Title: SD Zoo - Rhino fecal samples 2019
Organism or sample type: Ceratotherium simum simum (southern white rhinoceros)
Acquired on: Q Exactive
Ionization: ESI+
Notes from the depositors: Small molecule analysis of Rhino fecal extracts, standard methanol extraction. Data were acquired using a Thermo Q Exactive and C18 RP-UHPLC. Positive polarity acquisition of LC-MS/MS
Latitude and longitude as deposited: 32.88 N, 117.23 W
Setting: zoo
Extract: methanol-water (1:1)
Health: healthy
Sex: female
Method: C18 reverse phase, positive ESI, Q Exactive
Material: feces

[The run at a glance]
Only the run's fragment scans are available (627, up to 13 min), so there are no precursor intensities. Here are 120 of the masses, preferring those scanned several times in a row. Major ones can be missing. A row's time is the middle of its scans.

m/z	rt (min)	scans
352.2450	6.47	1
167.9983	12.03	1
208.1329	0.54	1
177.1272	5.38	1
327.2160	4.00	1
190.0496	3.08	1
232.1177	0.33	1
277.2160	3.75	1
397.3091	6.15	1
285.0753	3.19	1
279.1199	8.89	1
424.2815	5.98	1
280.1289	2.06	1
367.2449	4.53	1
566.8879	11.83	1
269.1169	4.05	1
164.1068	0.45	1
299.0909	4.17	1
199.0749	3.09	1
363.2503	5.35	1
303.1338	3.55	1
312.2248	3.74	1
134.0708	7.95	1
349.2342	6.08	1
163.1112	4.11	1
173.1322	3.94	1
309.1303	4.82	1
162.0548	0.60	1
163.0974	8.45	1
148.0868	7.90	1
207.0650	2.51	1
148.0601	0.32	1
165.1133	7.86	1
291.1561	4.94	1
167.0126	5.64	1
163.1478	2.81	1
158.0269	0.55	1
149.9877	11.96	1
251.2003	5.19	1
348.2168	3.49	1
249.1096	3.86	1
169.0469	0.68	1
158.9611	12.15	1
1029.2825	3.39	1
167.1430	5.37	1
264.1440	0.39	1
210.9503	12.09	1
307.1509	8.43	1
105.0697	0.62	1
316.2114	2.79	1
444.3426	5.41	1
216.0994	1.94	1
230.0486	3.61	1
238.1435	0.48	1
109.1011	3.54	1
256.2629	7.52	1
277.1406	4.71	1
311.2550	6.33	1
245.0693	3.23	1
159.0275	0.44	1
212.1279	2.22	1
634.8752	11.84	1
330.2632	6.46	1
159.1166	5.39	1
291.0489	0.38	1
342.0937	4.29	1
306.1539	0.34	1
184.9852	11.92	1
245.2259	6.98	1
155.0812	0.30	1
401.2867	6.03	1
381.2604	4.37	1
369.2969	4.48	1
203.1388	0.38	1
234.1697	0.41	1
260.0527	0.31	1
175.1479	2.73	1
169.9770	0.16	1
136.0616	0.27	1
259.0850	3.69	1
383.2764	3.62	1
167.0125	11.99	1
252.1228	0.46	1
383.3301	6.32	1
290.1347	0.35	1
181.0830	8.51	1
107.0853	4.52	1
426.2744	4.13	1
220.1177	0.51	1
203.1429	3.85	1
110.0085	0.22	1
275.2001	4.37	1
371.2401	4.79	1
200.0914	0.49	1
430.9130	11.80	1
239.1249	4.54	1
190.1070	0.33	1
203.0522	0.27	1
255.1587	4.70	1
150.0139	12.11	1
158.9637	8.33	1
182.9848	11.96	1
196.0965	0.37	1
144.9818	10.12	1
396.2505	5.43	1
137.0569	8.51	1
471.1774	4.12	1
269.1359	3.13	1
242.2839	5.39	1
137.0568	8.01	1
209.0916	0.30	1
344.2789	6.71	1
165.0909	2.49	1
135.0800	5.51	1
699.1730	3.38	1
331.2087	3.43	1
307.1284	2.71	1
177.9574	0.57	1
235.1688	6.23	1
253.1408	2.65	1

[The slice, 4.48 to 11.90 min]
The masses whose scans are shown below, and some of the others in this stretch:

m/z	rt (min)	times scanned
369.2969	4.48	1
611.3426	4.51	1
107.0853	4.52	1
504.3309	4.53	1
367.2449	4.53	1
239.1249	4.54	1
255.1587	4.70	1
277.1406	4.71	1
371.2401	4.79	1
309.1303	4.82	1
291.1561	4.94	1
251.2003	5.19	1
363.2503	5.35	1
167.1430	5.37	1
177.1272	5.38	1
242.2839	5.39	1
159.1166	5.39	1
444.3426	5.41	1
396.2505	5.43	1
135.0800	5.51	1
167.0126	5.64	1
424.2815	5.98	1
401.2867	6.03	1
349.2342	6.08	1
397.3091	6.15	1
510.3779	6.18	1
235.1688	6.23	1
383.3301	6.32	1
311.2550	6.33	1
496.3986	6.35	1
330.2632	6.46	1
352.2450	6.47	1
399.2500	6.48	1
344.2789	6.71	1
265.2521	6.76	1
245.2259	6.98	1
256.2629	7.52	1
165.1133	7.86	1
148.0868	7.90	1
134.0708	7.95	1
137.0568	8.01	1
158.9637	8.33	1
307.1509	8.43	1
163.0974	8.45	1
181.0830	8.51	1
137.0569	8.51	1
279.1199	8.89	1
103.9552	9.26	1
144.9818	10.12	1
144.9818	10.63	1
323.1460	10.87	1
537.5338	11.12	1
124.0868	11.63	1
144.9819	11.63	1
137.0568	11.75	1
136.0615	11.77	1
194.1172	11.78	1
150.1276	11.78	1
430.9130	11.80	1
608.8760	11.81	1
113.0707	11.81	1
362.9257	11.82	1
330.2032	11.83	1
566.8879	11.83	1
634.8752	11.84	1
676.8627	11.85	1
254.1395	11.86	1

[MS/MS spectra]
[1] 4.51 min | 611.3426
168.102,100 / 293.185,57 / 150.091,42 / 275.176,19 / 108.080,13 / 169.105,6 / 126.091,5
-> Best ion formula, uncertain: C33H47N4O7+. Estimated probability 0.83. Class: Tetrapyrroles and derivatives. A better scan would help confirm this.
Peaks: m/z 108.080 C7H10N+; m/z 126.091 C7H12NO+; m/z 150.091 C9H12NO+; m/z 168.102 C9H14NO2+; m/z 293.185 C16H25N2O3+

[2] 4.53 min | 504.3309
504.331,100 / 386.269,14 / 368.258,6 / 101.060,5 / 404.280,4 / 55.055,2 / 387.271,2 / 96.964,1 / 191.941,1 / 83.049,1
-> Ion C29H46NO6+, likely [M+H]+ of C29H45NO6; structure open. Estimated probability 0.76.
Peaks: m/z 55.055 C4H7+; m/z 83.049 C5H7O+; m/z 101.060 C5H9O2+; m/z 368.258 C24H34NO2+; m/z 386.269 C24H36NO3+; m/z 404.280 C24H38NO4+; m/z 504.331 precursor

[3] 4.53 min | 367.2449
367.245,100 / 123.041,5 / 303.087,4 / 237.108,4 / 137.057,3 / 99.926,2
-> Composition C19H36NaO5+; not identified further. A better scan would help confirm this.

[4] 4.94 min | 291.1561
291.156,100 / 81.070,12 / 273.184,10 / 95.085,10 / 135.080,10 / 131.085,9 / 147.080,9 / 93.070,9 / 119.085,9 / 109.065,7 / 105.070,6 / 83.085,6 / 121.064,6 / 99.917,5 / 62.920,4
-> Composition C15H24NaO4+; not identified further. Another ion of the same compound would help confirm this. Estimated probability 0.97.
Peaks: m/z 81.070 C6H9+; m/z 83.085 C6H11+; m/z 93.070 C7H9+; m/z 95.085 C7H11+; m/z 105.070 C8H9+; m/z 109.065 C7H9O+; m/z 119.085 C9H11+; m/z 121.064 C8H9O+; m/z 131.085 C10H11+; m/z 135.080 C9H11O+; m/z 147.080 C10H11O+; m/z 291.156 precursor

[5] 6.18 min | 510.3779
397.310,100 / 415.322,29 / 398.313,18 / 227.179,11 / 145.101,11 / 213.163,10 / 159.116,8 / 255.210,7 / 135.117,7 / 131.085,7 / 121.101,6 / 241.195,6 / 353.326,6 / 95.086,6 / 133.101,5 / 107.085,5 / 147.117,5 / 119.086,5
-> Ion C29H52NO6+, likely [M+NH4]+ of C29H48O6; structure open. Estimated probability 0.98.
Peaks: m/z 95.086 C7H11+; m/z 107.085 C8H11+; m/z 119.086 C9H11+; m/z 121.101 C9H13+; m/z 131.085 C10H11+; m/z 133.101 C10H13+; m/z 135.117 C10H15+; m/z 145.101 C11H13+; m/z 147.117 C11H15+; m/z 159.116 C12H15+; m/z 213.163 C16H21+; m/z 227.179 C17H23+; m/z 241.195 C18H25+; m/z 255.210 C19H27+; m/z 397.310 C27H41O2+

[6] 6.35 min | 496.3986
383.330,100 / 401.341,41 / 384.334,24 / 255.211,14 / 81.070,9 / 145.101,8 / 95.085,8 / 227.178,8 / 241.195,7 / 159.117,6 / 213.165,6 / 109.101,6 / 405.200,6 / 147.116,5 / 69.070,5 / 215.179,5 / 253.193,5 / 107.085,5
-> Ion C29H54NO5+, likely [M+NH4]+ of C29H50O5; structure open. Estimated probability 0.97. Class: Steroids and steroid derivatives.
Peaks: m/z 69.070 C5H9+; m/z 81.070 C6H9+; m/z 95.085 C7H11+; m/z 107.085 C8H11+; m/z 109.101 C8H13+; m/z 145.101 C11H13+; m/z 147.116 C11H15+; m/z 159.117 C12H15+; m/z 215.179 C16H23+; m/z 227.178 C17H23+; m/z 241.195 C18H25+; m/z 255.211 C19H27+; m/z 383.330 C27H43O+; m/z 401.341 C27H45O2+

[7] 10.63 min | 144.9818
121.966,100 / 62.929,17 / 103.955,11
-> Likely inorganic or metal-containing ion. Estimated probability 0.80.

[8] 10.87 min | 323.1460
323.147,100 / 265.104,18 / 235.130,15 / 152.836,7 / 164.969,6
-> Best ion formula, uncertain: C15H24NaO6+. Estimated probability 0.76.
Peaks: m/z 235.130 C12H20NaO3+ (C3H4O3 lost); m/z 265.104 C12H18NaO5+ (C3H6O lost); m/z 323.147 precursor

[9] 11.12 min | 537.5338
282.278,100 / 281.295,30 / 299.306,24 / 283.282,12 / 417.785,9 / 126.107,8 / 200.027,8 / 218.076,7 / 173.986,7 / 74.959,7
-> Tentatively N-[2-(hexadecanoylamino)ethyl]hexadecanamide, CCCCCCCCCCCCCCCC(=O)NCCNC(=O)CCCCCCCCCCCCCCC or a related isomer (C34H68N2O2, [M+H]+). Estimated probability 0.66.
Peaks: m/z 281.295 C18H37N2+; m/z 282.278 C18H36NO+; m/z 299.306 C18H39N2O+

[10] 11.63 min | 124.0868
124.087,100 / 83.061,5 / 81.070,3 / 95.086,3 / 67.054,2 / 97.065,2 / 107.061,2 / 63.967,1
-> Composition C6H10N3+; not identified further.

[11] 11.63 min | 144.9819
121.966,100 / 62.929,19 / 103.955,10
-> Likely inorganic or metal-containing ion. Estimated probability 0.80.

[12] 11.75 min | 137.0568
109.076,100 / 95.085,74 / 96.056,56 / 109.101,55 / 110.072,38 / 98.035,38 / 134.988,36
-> Best ion formula, uncertain: C6H10NaO2+. May be an in-source fragment.

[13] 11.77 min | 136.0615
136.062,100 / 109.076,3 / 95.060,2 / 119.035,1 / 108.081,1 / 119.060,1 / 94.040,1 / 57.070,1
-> Composition C5H6N5+; not identified further.

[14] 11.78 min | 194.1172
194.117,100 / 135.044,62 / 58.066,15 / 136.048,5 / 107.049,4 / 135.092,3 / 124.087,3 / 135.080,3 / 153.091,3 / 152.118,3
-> Tentatively (4-carboxyphenyl)methyl-trimethylazanium, C[N+](C)(C)Cc1ccc(C(=O)O)cc1 (C11H16NO2, [M]+). Estimated probability 0.56.
Peaks: m/z 58.066 C3H8N+; m/z 107.049 C7H7O+ (C4H9NO lost); m/z 135.044 C8H7O2+ (C3H9N lost); m/z 135.080 C9H11O+ (C2H5NO lost); m/z 153.091 C9H13O2+ (C2H3N lost); m/z 194.117 precursor
Possible structures for C11H16NO2 [M]+ (probability): (4-carboxyphenyl)methyl-trimethylazanium, C[N+](C)(C)Cc1ccc(C(=O)O)cc1: 0.56; (3-carboxyphenyl)methyl-trimethylazanium, C[N+](C)(C)Cc1cccc(C(=O)O)c1: 0.06; not listed: 0.38

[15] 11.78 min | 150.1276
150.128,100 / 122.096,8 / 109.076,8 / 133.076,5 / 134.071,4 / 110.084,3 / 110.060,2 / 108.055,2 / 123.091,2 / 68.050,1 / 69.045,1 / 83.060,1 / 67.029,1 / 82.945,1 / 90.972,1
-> Composition C10H16N+; not identified further.

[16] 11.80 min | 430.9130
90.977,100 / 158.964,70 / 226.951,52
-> Likely salt cluster ion. Estimated probability 0.84.

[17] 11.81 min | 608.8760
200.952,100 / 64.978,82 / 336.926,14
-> Likely inorganic or metal-containing ion. Estimated probability 0.80.

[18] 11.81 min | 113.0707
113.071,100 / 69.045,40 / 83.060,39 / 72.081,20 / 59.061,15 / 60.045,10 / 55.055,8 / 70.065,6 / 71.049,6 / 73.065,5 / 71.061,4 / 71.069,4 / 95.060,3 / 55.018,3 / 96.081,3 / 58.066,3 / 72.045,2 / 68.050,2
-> Ion C5H9N2O+, likely [M+H]+ of C5H8N2O; structure open. Estimated probability 0.87.
Peaks: m/z 55.018 C3H3O+ (C2H6N2 lost); m/z 55.055 C4H7+ (CH2N2O lost); m/z 58.066 C3H8N+ (C2HNO lost); m/z 59.061 C2H7N2+ (C3H2O lost); m/z 60.045 C2H6NO+ (C3H3N lost); m/z 68.050 C4H6N+ (CH3NO lost); m/z 69.045 C3H5N2+ (C2H4O lost); m/z 70.065 C4H8N+ (HNCO lost); m/z 71.061 C3H7N2+ (C2H2O lost); m/z 72.045 C3H6NO+ (C2H3N lost); m/z 73.065 C4H9O+ (CN2 lost); m/z 83.060 C4H7N2+ (CH2O lost); m/z 95.060 C5H7N2+ (H2O lost); m/z 113.071 precursor
Possible structures for C5H8N2O [M+H]+ (probability): OCCn1ccnc1: 0.17; not listed: 0.83

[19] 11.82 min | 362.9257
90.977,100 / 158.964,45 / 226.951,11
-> Likely salt cluster ion. Estimated probability 0.94.

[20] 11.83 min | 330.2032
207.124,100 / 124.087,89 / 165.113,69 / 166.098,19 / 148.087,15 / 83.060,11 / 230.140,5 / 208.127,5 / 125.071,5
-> Best ion formula, uncertain: C16H24N7O+. Another ion of the same compound would help confirm this. Estimated probability 0.66.
Peaks: m/z 83.060 C4H7N2+; m/z 124.087 C6H10N3+; m/z 125.071 C6H9N2O+; m/z 148.087 C8H10N3+; m/z 165.113 C8H13N4+; m/z 166.098 C8H12N3O+; m/z 207.124 C10H15N4O+; m/z 230.140 C12H16N5+

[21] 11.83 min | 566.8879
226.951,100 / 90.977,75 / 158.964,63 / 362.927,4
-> Likely salt cluster ion. Estimated probability 0.80.

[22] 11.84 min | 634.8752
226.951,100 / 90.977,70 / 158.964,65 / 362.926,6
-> Likely salt cluster ion. Estimated probability 0.80.

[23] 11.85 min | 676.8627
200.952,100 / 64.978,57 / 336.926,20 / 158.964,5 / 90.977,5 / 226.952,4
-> Likely inorganic or metal-containing ion. Estimated probability 0.80.

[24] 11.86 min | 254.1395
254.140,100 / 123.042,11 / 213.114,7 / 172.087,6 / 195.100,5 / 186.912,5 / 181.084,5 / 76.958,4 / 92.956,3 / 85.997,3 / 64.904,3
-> Best ion formula, uncertain: C14H16N5+. A better scan would help confirm this.

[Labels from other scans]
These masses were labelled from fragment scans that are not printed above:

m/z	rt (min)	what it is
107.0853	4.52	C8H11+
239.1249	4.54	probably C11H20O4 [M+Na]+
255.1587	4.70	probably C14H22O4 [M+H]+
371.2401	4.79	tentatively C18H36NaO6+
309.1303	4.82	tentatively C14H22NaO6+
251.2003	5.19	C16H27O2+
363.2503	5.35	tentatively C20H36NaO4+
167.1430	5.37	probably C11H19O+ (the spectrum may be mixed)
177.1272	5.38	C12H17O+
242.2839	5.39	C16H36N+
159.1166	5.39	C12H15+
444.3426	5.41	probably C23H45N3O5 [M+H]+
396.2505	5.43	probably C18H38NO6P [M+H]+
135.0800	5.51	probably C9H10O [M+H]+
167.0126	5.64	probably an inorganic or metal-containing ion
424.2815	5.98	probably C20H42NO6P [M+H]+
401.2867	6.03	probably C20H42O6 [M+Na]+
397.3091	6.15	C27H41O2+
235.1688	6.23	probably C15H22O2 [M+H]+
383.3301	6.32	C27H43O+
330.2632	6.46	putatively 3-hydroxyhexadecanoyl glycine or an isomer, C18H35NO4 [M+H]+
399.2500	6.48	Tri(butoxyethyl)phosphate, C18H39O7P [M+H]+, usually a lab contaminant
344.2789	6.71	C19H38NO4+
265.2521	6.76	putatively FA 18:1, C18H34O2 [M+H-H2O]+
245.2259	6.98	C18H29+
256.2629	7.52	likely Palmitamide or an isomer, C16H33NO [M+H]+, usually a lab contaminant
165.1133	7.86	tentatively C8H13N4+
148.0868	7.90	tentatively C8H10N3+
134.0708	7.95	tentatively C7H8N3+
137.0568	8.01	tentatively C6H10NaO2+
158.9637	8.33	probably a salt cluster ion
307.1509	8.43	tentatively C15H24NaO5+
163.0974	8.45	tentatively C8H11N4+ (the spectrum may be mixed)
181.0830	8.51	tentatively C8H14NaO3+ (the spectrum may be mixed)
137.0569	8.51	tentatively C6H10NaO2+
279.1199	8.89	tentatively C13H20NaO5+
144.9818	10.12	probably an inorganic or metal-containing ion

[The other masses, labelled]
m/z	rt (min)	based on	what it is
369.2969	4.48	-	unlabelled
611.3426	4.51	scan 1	tentatively C33H47N4O7+
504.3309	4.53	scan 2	probably C29H45NO6 [M+H]+
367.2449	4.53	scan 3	probably C19H36NaO5+
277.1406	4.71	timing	probably [M+Na]+ of the molecule that gives 255.1587 (C14H22O4)
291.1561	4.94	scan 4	probably C15H24NaO4+
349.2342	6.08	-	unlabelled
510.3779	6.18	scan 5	probably C29H48O6 [M+NH4]+
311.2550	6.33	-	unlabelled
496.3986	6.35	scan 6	probably C29H50O5 [M+NH4]+
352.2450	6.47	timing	probably [M+Na]+ of the molecule that gives 330.2632 (putatively 3-hydroxyhexadecanoyl glycine or an isomer)
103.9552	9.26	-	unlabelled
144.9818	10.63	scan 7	probably an inorganic or metal-containing ion
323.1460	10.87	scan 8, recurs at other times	tentatively C15H24NaO6+ (perhaps background, or a peak's tail)
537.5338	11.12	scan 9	tentatively N-[2-(hexadecanoylamino)ethyl]hexadecanamide or an isomer, C34H68N2O2 [M+H]+, usually a lab contaminant
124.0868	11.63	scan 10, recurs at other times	probably C6H10N3+ (perhaps background, or a peak's tail)
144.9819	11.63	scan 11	probably an inorganic or metal-containing ion
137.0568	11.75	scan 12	tentatively C6H10NaO2+
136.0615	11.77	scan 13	probably C5H6N5+
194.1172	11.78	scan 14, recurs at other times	tentatively (4-carboxyphenyl)methyl-trimethylazanium, C11H16NO2 [M]+, usually a lab contaminant (perhaps background, or a peak's tail)
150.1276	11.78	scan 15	probably C10H16N+
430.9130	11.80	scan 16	probably a salt cluster ion
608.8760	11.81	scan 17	probably an inorganic or metal-containing ion
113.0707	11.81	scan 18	probably C5H8N2O [M+H]+
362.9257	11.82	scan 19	probably a salt cluster ion
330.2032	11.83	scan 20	tentatively C16H24N7O+
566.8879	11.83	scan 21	probably a salt cluster ion
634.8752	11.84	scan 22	probably a salt cluster ion
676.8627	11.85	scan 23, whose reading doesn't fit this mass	unlabelled
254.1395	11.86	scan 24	tentatively C14H16N5+

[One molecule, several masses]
- At 4.70 min, 2 masses probably come from one molecule, C14H22O4: 255.1587 [M+H]+ and 277.1406 [M+Na]+.
- At 6.46 min, 2 masses probably come from one molecule, putatively 3-hydroxyhexadecanoyl glycine or an isomer (C18H35NO4): 330.2632 [M+H]+ and 352.2450 [M+Na]+.